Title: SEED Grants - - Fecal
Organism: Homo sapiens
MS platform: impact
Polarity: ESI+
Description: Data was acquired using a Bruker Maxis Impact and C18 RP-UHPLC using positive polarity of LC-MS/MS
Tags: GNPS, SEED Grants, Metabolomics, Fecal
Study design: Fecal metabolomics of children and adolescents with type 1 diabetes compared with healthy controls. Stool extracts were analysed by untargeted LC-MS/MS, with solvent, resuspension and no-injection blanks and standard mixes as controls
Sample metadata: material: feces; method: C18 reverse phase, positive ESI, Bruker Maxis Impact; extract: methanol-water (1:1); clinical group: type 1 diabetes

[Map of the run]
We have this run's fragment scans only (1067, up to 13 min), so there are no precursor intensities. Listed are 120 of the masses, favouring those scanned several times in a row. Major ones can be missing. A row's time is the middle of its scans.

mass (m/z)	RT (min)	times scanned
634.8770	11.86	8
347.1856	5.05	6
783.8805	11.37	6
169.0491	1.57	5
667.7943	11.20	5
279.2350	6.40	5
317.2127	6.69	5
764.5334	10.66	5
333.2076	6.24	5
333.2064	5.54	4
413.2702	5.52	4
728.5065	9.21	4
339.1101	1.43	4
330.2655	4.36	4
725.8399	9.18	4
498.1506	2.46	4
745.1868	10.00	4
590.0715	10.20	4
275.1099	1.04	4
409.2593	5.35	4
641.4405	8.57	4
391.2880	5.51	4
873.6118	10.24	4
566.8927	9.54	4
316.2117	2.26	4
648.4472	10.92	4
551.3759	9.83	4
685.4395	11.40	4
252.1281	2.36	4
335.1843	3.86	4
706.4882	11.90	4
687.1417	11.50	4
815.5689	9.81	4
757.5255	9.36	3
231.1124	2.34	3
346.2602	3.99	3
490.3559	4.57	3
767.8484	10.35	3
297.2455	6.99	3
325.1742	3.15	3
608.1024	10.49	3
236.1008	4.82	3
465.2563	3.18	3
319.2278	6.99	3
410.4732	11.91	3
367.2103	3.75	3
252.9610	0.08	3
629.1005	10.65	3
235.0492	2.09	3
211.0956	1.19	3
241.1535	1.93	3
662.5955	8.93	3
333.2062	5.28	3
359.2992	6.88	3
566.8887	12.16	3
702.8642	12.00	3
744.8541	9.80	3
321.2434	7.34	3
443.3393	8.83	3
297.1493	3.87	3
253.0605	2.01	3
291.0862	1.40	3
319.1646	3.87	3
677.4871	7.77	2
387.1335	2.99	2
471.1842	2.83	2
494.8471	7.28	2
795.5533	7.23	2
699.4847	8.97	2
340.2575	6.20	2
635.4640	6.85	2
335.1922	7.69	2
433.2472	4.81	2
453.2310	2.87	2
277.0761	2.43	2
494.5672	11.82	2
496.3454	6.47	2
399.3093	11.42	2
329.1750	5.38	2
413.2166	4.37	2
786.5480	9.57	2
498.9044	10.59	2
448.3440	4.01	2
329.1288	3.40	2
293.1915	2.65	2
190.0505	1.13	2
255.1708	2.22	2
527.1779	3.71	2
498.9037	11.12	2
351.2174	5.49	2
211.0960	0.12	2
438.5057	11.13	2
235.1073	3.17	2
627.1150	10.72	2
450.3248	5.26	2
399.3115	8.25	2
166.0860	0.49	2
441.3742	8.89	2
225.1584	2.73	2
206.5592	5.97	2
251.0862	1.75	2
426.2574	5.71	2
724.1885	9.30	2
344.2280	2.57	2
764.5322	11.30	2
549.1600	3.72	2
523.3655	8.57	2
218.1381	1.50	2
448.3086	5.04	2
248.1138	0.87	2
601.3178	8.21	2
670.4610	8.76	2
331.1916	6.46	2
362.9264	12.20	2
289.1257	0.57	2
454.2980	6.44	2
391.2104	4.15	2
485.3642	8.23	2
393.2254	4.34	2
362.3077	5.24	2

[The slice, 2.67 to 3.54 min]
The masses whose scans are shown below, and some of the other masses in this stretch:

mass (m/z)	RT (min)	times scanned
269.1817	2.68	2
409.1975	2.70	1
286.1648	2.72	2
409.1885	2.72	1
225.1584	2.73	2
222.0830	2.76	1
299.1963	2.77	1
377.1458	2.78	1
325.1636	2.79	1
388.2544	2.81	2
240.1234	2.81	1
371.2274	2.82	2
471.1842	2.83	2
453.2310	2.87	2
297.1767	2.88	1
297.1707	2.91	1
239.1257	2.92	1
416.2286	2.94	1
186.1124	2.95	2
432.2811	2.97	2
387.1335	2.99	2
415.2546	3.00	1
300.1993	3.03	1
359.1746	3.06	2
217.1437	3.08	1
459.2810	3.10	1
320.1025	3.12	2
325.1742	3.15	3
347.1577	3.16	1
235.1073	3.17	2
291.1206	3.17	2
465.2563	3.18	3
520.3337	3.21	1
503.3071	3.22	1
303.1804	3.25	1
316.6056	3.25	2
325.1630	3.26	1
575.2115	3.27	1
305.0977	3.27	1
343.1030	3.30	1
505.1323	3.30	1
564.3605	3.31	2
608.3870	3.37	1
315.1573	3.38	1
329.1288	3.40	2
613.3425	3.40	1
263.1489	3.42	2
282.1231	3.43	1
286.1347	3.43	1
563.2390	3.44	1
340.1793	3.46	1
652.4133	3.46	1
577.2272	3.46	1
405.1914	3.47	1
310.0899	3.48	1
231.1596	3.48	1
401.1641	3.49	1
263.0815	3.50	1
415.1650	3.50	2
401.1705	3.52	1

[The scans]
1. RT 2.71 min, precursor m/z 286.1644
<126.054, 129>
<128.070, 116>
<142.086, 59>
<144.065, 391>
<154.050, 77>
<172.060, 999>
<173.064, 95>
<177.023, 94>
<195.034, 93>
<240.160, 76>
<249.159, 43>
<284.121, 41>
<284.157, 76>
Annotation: Likely formula C14H23NO5 ([M+H]+, ion C14H24NO5+). (p = 0.83).
Annotated peaks:
- m/z 126.054 C6H8NO2+
- m/z 128.070 C6H10NO2+
- m/z 142.086 C7H12NO2+
- m/z 144.065 C6H10NO3+
- m/z 154.050 C7H8NO3+
- m/z 172.060 C7H10NO4+
- m/z 240.160 C13H22NO3+ (loss of CH2O2)

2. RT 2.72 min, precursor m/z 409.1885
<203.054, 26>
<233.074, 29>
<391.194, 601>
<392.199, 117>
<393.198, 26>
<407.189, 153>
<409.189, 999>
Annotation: Tentative composition C19H30NaO8+. This scan alone may not settle the call.

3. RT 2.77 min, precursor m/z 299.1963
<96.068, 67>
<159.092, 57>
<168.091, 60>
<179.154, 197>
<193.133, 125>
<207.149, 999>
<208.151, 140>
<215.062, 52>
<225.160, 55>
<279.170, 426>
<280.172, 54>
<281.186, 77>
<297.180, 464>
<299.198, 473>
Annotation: Tentative composition C15H27N2O4+. (p = 0.77).
Annotated peaks:
- m/z 159.092 C10H11N2+
- m/z 179.154 C11H19N2+
- m/z 193.133 C11H17N2O+
- m/z 207.149 C12H19N2O+ (loss of C3H8O3)
- m/z 225.160 C12H21N2O2+ (loss of C3H6O2)
- m/z 281.186 C15H25N2O3+ (loss of H2O)
- m/z 299.198 C15H27N2O4+ precursor

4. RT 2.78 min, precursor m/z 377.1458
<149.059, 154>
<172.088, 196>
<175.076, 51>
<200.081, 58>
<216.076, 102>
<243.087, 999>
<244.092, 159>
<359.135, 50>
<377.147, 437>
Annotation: Tentatively Riboflavin, Cc1cc2nc3c(=O)[nH]c(=O)nc-3n(CC(O)C(O)C(O)CO)c2cc1C (C17H20N4O6, [M+H]+). (p = 0.68). Likely class: Pteridines and derivatives. This scan alone may not settle the call.
Annotated peaks:
- m/z 172.088 C10H10N3+
- m/z 175.076 C11H11O2+
- m/z 200.081 C11H10N3O+
- m/z 216.076 C11H10N3O2+
- m/z 359.135 C17H19N4O5+ (loss of H2O)
- m/z 377.147 C17H21N4O6+ precursor
Candidates for C17H20N4O6 [M+H]+, with the chance of each:
- Riboflavin, Cc1cc2nc3c(=O)[nH]c(=O)nc-3n(CC(O)C(O)C(O)CO)c2cc1C: 68%
- Cc1cc2nc(-c3nnco3)c(=O)n(CC(O)C(O)C(O)CO)c2cc1C: 6%
- Cc1cc2nc3[nH]c(=O)n(CC(O)C(O)C(O)CO)c(=O)c3nc2cc1C: 4%
- Cc1cccc2c1nc1c(=O)n(C)c(=O)nc-1n2CC(O)C(O)C(O)CO: 3%
- none of these: 19%

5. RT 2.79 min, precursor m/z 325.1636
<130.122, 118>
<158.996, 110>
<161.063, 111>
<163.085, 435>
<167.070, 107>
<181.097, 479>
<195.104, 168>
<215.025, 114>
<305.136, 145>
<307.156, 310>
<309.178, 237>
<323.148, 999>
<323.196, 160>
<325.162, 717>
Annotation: Tentative composition C15H26NaO6+. This spectrum alone may not be enough to confirm it.

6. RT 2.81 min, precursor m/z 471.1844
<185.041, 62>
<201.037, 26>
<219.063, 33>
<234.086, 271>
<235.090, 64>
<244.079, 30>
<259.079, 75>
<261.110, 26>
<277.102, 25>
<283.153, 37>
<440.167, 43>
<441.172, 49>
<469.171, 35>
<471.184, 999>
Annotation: Likely formula C20H32O11 ([M+Na]+, ion C20H32NaO11+). (p = 0.98).
Annotated peaks:
- m/z 201.037 C6H10NaO6+
- m/z 219.063 C10H12NaO4+
- m/z 261.110 C13H18NaO4+
- m/z 441.172 C19H30NaO10+ (loss of CH2O)
- m/z 471.184 C20H32NaO11+ precursor
Candidates for C20H32O11 [M+Na]+, with the chance of each:
- COc1cc(CCCO)cc(OC)c1OC(CO)COC1OC(CO)C(O)C(O)C1O (in silico): 16%
- COc1cc(OC(CO)COC2OC(CO)C(O)C(O)C2O)c(OC)cc1CCCO: 8%
- none of these: 76%

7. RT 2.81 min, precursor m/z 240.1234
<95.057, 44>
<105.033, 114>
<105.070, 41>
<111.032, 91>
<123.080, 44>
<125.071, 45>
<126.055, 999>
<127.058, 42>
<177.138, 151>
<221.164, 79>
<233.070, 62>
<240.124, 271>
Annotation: Tentative composition C12H18NO4+. This scan alone may not settle the call. (p = 0.73).
Annotated peaks:
- m/z 105.033 C7H5O+
- m/z 105.070 C8H9+
- m/z 123.080 C8H11O+
- m/z 126.055 C6H8NO2+
- m/z 240.124 C12H18NO4+ precursor

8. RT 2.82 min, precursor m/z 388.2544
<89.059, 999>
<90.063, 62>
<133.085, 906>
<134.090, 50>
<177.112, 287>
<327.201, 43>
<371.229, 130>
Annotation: Likely Octaethylene glycol, OCCOCCOCCOCCOCCOCCOCCOCCO (C16H34O9, [M+NH4]+). (p = 0.88).
Annotated peaks:
- m/z 89.059 C4H9O2+ (*CCOCCO)
- m/z 133.085 C6H13O3+ (*CCOCCOCCO)
- m/z 177.112 C8H17O4+ (*CCOCCOCCOCCO)
- m/z 327.201 C14H31O8+ (*OCCOCCOCCOCCOCCOCCOCCO)
- m/z 371.229 C16H35O9+ (loss of NH3)
Candidates for C16H34O9 [M+NH4]+, with the chance of each:
- Octaethylene glycol, OCCOCCOCCOCCOCCOCCOCCOCCO: 88%
- none of these: 12%

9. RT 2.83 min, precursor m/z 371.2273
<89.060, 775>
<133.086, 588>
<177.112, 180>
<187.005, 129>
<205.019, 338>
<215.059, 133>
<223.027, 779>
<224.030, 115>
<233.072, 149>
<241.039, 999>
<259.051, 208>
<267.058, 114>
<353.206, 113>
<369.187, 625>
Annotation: Comes out with scan 8, and together they fit one molecule, C16H34O9, as [M+NH4]+ there and [M+H]+ here. The ion is then C16H35O9+.

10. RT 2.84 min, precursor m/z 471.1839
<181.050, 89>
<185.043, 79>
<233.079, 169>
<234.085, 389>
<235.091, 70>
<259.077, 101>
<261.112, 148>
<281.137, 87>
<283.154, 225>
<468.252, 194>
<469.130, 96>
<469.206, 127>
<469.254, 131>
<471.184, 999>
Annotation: Likely formula C20H32O11 ([M+Na]+, ion C20H32NaO11+). This scan alone may not settle the call. (p = 0.93).
Annotated peaks:
- m/z 181.050 C9H9O4+
- m/z 185.043 C6H10NaO5+
- m/z 261.112 C13H18NaO4+
- m/z 471.184 C20H32NaO11+ precursor
Candidates for C20H32O11 [M+Na]+, with the chance of each:
- COc1cc(CCCO)cc(OC)c1OC(CO)COC1OC(CO)C(O)C(O)C1O (in silico): 15%
- COc1cc(OC(CO)COC2OC(CO)C(O)C(O)C2O)c(OC)cc1CCCO: 8%
- none of these: 77%

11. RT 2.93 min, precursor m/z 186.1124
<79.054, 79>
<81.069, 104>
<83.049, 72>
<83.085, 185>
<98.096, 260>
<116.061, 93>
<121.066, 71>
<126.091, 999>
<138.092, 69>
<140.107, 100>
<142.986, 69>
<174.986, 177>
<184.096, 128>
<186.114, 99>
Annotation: Likely formula C9H15NO3 ([M+H]+, ion C9H16NO3+). This scan alone may not settle the call. (p = 0.91).
Annotated peaks:
- m/z 79.054 C6H7+
- m/z 81.069 C6H9+
- m/z 83.049 C5H7O+
- m/z 83.085 C6H11+
- m/z 98.096 C6H12N+ (loss of C3H4O3)
- m/z 121.066 C8H9O+
- m/z 126.091 C7H12NO+ (loss of C2H4O2)
- m/z 138.092 C8H12NO+ (loss of CH4O2)
- m/z 140.107 C8H14NO+ (loss of CH2O2)
- m/z 186.114 C9H16NO3+ precursor

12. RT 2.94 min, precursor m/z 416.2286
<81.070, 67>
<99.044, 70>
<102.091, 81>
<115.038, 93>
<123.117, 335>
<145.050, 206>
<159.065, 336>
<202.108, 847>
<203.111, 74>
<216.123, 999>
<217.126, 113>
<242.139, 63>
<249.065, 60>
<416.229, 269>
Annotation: Likely formula C20H33NO8 ([M+H]+, ion C20H34NO8+). (p = 0.96).
Annotated peaks:
- m/z 81.070 C6H9+
- m/z 99.044 C5H7O2+
- m/z 102.091 C5H12NO+
- m/z 115.038 C5H7O3+
- m/z 123.117 C9H15+
- m/z 145.050 C6H9O4+
- m/z 159.065 C7H11O4+
- m/z 202.108 C9H16NO4+
- m/z 216.123 C10H18NO4+
- m/z 242.139 C12H20NO4+
- m/z 416.229 C20H34NO8+ precursor
Candidates for C20H33NO8 [M+H]+, with the chance of each:
- COC(=O)CCC(=O)OCCN1C(C)(C)CC(OC(=O)CCC(=O)O)CC1(C)C (in silico): 17%
- none of these: 83%

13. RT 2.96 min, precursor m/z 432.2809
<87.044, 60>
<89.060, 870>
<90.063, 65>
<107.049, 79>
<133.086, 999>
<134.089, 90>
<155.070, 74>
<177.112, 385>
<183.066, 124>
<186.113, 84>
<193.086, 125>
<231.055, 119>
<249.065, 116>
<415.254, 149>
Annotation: Likely Nonaethylene glycol, OCCOCCOCCOCCOCCOCCOCCOCCOCCO (C18H38O10, [M+NH4]+). (p = 0.84).
Annotated peaks:
- m/z 87.044 C4H7O2+
- m/z 89.060 C4H9O2+ (*CCOCCO)
- m/z 107.049 C7H7O+
- m/z 133.086 C6H13O3+ (*CCOCCOCCO)
- m/z 155.070 C8H11O3+
- m/z 177.112 C8H17O4+ (*CCOCCOCCOCCO)
- m/z 183.066 C9H11O4+
- m/z 186.113 C9H16NO3+
- m/z 193.086 C11H13O3+
- m/z 415.254 C18H39O10+ (loss of NH3)
Candidates for C18H38O10 [M+NH4]+, with the chance of each:
- Nonaethylene glycol, OCCOCCOCCOCCOCCOCCOCCOCCOCCO: 84%
- none of these: 16%

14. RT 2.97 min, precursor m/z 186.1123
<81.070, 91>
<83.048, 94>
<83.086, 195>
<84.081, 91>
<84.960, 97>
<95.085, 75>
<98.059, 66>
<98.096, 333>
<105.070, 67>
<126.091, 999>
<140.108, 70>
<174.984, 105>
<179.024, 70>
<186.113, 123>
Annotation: Likely formula C9H15NO3 ([M+H]+, ion C9H16NO3+). (p = 0.93).
Annotated peaks:
- m/z 81.070 C6H9+
- m/z 83.048 C5H7O+
- m/z 83.086 C6H11+
- m/z 84.081 C5H10N+
- m/z 95.085 C7H11+ (loss of C2H5NO3)
- m/z 98.059 C5H8NO+ (loss of C4H8O2)
- m/z 98.096 C6H12N+ (loss of C3H4O3)
- m/z 105.070 C8H9+
- m/z 126.091 C7H12NO+ (loss of C2H4O2)
- m/z 140.108 C8H14NO+ (loss of CH2O2)
- m/z 186.113 C9H16NO3+ precursor

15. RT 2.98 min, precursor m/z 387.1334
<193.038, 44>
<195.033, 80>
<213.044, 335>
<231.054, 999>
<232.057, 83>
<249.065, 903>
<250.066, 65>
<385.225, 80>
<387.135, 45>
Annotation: Tentative formulas, best first: C18H19N4O6+, score 0.09.

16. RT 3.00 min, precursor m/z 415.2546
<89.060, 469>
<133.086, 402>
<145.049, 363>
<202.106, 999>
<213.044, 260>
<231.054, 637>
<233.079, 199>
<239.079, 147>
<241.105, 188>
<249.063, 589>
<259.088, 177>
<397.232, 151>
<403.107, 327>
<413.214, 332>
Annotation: Appears at about the same time as scan 13, and the two masses fit one molecule, C18H38O10, as [M+NH4]+ there and [M+H]+ here. So this ion is probably C18H39O10+.

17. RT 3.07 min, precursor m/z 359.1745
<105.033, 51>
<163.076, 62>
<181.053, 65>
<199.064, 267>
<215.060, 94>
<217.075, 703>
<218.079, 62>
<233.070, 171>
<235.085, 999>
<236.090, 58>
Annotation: Tentative formulas, best first: C18H23N4O4+, score 0.24.

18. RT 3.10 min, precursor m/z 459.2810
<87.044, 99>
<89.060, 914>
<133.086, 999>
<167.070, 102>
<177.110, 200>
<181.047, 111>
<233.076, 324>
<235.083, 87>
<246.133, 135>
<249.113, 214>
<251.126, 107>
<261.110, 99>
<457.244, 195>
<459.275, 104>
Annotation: Likely decaethylene glycol, OCCOCCOCCOCCOCCOCCOCCOCCOCCOCCO (C20H42O11, [M+H]+). (p = 0.81).
Annotated peaks:
- m/z 87.044 C4H7O2+
- m/z 89.060 C4H9O2+ (*CCOCCO)
- m/z 133.086 C6H13O3+ (*CCOCCOCCO)
- m/z 167.070 C9H11O3+
- m/z 249.113 C14H17O4+
- m/z 251.126 C14H19O4+
Candidates for C20H42O11 [M+H]+, with the chance of each:
- decaethylene glycol, OCCOCCOCCOCCOCCOCCOCCOCCOCCOCCO: 81%
- none of these: 19%

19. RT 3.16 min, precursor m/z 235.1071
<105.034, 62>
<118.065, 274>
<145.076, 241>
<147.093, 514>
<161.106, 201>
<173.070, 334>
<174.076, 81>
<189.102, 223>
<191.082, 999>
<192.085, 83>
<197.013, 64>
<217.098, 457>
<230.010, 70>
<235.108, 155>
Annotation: Tentatively 4-(2-hydroxyethyl)-6,7-dimethyl-1H-quinoxaline-2,3-dione, Cc1cc2[nH]c(=O)c(=O)n(CCO)c2cc1C (C12H14N2O3, [M+H]+). (p = 0.57).
Annotated peaks:
- m/z 105.034 C7H5O+
- m/z 118.065 C8H8N+
- m/z 145.076 C9H9N2+ (loss of C3H6O3)
- m/z 147.093 C9H11N2+ (loss of C3H4O3)
- m/z 161.106 C10H13N2+ (loss of C2H2O3)
- m/z 173.070 C10H9N2O+ (loss of C2H6O2)
- m/z 189.102 C11H13N2O+ (loss of CH2O2)
- m/z 191.082 C10H11N2O2+ (loss of C2H4O)
- m/z 217.098 C12H13N2O2+ (loss of H2O)
- m/z 235.108 C12H15N2O3+ precursor
Candidates for C12H14N2O3 [M+H]+, with the chance of each:
- 4-(2-hydroxyethyl)-6,7-dimethyl-1H-quinoxaline-2,3-dione, Cc1cc2[nH]c(=O)c(=O)n(CCO)c2cc1C: 57%
- none of these: 43%

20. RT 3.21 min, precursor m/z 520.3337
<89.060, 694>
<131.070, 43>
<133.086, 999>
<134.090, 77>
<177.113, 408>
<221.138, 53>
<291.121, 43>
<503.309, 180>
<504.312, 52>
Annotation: Tentative: undecaethylene glycol (C22H46O12, [M+NH4]+), OCCOCCOCCOCCOCCOCCOCCOCCOCCOCCOCCO, or a close isomer.
Annotated peaks:
- m/z 89.060 C4H9O2+
- m/z 131.070 C6H11O3+
- m/z 133.086 C6H13O3+
- m/z 177.113 C8H17O4+
- m/z 221.138 C10H21O5+
- m/z 503.309 C22H47O12+ (loss of NH3)

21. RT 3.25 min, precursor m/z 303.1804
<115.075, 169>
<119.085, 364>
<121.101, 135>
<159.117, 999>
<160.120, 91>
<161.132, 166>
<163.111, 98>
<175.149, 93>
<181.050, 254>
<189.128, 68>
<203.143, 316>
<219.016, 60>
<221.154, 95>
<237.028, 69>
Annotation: Tentative composition C15H27O6+. (p = 0.75).
Annotated peaks:
- m/z 115.075 C6H11O2+
- m/z 119.085 C9H11+
- m/z 121.101 C9H13+
- m/z 159.117 C12H15+
- m/z 161.132 C12H17+
- m/z 163.111 C11H15O+
- m/z 175.149 C13H19+
- m/z 189.128 C13H17O+
- m/z 203.143 C14H19O+
- m/z 221.154 C14H21O2+

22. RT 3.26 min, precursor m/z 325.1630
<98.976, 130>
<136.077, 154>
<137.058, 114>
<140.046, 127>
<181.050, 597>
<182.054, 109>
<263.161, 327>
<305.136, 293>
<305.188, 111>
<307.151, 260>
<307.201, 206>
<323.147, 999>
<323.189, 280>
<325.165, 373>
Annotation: Tentative composition C15H26NaO6+. This ion alone may not settle the call.

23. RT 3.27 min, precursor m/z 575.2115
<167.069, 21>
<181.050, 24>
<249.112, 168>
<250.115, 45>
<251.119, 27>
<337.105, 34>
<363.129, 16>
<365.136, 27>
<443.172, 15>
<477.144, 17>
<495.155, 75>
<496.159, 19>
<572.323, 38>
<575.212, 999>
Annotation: [M+Na]+ of C27H36O12; probably Lyoniside, COc1cc(C2c3c(cc(OC)c(O)c3OC)CC(CO)C2COC2OCC(O)C(O)C2O)cc(OC)c1O or a near isomer. (p = 0.79).
Annotated peaks:
- m/z 337.105 C18H18NaO5+
- m/z 365.136 C20H22NaO5+
- m/z 495.155 C23H27O12+ (loss of C4H9Na)
- m/z 575.212 C27H36NaO12+ precursor
Candidates for C27H36O12 [M+Na]+, with the chance of each:
- Lyoniside, COc1cc(C2c3c(cc(OC)c(O)c3OC)CC(CO)C2COC2OCC(O)C(O)C2O)cc(OC)c1O: 25%
- COc1cc(C2c3c(cc(OC)c(OC4OCC(O)C(O)C4O)c3OC)CC(CO)C2CO)cc(OC)c1O: 5%
- none of these: 70%

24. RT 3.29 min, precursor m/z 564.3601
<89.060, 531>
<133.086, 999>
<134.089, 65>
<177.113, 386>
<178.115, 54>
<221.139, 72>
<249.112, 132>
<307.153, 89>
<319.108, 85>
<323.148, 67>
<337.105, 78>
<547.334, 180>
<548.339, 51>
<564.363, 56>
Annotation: Tentative: dodecaethylene glycol (C24H50O13, [M+NH4]+), OCCOCCOCCOCCOCCOCCOCCOCCOCCOCCOCCOCCO, or a close isomer.
Annotated peaks:
- m/z 89.060 C4H9O2+
- m/z 133.086 C6H13O3+
- m/z 177.113 C8H17O4+
- m/z 221.139 C10H21O5+
- m/z 547.334 C24H51O13+ (loss of NH3)
- m/z 564.363 C24H54NO13+ precursor

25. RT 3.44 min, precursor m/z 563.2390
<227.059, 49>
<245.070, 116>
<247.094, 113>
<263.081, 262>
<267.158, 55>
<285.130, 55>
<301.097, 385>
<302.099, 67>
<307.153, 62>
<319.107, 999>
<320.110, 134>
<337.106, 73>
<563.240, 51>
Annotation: Best formula C32H32F2N2O5 as [M+H]+; not identified further.

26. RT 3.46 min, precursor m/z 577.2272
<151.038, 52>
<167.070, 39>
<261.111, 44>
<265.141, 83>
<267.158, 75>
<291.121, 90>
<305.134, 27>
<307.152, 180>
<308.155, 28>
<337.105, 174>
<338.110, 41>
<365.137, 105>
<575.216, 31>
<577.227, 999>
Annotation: Tentative formulas, best first: C24H37N2O14+, score 0.12.

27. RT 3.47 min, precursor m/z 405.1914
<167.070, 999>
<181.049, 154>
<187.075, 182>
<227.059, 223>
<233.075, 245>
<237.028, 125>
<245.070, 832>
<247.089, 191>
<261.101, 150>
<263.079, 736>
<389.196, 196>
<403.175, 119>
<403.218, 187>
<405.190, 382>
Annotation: Tentative composition C22H29O7+. This spectrum alone may not be enough to confirm it. Much of the strong signal is not assigned to this ion.

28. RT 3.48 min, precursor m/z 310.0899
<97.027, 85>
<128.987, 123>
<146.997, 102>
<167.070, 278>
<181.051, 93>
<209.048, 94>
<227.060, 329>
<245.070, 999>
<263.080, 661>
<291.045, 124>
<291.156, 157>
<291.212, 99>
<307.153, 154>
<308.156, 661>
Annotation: No annotation.

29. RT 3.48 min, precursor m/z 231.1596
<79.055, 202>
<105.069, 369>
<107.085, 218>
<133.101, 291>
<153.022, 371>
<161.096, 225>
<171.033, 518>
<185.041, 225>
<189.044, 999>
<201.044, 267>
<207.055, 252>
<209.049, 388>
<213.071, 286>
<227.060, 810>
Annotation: No confident match or formula.

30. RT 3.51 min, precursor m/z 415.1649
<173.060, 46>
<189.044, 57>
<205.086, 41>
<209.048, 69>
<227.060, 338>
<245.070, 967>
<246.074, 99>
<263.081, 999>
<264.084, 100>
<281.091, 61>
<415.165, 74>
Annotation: Tentative formulas, best first: C20H23N4O6+, score 0.13.

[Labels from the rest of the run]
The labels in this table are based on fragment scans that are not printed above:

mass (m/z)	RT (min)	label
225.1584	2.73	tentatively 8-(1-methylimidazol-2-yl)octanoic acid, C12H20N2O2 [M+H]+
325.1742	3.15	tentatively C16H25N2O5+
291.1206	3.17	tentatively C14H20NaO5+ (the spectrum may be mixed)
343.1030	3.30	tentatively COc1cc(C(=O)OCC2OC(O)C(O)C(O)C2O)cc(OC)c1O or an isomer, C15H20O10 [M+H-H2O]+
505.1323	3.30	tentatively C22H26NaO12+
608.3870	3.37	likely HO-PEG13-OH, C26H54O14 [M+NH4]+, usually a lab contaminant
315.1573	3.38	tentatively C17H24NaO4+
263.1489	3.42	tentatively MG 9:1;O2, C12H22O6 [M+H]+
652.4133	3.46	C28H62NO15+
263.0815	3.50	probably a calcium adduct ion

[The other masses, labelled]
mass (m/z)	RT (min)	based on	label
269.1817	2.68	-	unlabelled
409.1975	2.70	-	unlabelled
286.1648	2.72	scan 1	probably C14H23NO5 [M+H]+
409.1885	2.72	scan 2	tentatively C19H30NaO8+
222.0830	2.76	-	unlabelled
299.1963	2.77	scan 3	tentatively C15H27N2O4+
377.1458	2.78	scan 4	tentatively Riboflavin, C17H20N4O6 [M+H]+
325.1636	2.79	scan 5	tentatively C15H26NaO6+
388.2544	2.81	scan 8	likely Octaethylene glycol, C16H34O9 [M+NH4]+, usually a lab contaminant
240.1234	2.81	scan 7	tentatively C12H18NO4+
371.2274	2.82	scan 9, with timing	probably [M+H]+ of the molecule that gives 388.2544 (likely Octaethylene glycol), usually a lab contaminant
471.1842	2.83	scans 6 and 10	probably C20H32O11 [M+Na]+
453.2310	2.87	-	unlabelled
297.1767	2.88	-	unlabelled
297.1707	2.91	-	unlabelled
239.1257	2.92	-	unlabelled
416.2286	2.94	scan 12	probably C20H33NO8 [M+H]+
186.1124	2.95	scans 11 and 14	probably C9H15NO3 [M+H]+
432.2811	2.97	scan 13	likely Nonaethylene glycol, C18H38O10 [M+NH4]+, usually a lab contaminant
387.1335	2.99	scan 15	unlabelled
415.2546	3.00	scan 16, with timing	probably [M+H]+ of the molecule that gives 432.2811 (likely Nonaethylene glycol), usually a lab contaminant
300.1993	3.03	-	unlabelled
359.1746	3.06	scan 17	unlabelled
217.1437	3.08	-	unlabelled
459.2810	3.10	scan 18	likely decaethylene glycol, C20H42O11 [M+H]+, usually a lab contaminant
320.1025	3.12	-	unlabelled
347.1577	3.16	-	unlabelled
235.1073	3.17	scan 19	tentatively 4-(2-hydroxyethyl)-6,7-dimethyl-1H-quinoxaline-2,3-dione, C12H14N2O3 [M+H]+
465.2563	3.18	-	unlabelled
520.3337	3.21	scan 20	tentatively undecaethylene glycol or an isomer, C22H46O12 [M+NH4]+, usually a lab contaminant
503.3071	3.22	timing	probably [M+H]+ of the molecule that gives 520.3337 (tentatively undecaethylene glycol or an isomer), usually a lab contaminant
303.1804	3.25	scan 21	tentatively C15H27O6+
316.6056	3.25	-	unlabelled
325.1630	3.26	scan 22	tentatively C15H26NaO6+
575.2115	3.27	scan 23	likely Lyoniside or an isomer, C27H36O12 [M+Na]+
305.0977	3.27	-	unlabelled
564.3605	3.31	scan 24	tentatively dodecaethylene glycol or an isomer, C24H50O13 [M+NH4]+, usually a lab contaminant
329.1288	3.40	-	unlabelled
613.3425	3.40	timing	probably [M+Na]+ of the molecule that gives 608.3870 (likely HO-PEG13-OH), usually a lab contaminant
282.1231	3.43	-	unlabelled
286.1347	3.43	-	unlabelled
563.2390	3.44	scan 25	probably C32H32F2N2O5 [M+H]+
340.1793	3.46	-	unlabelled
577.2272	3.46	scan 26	unlabelled
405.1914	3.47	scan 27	tentatively C22H29O7+ (the spectrum may be mixed)
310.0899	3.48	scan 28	unlabelled
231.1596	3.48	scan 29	unlabelled
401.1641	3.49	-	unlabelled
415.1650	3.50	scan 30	unlabelled
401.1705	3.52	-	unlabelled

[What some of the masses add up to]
- At 2.81 min, 2 masses probably come from one molecule, likely Octaethylene glycol (C16H34O9), usually a lab contaminant: 388.2544 [M+NH4]+ and 371.2274 [M+H]+.
- At 2.97 min, 2 masses probably come from one molecule, likely Nonaethylene glycol (C18H38O10), usually a lab contaminant: 432.2811 [M+NH4]+ and 415.2546 [M+H]+.
- At 3.21 min, 2 masses probably come from one molecule, tentatively undecaethylene glycol or an isomer (C22H46O12), usually a lab contaminant: 520.3337 [M+NH4]+ and 503.3071 [M+H]+.
- At 3.37 min, 2 masses probably come from one molecule, likely HO-PEG13-OH (C26H54O14), usually a lab contaminant: 608.3870 [M+NH4]+ and 613.3425 [M+Na]+.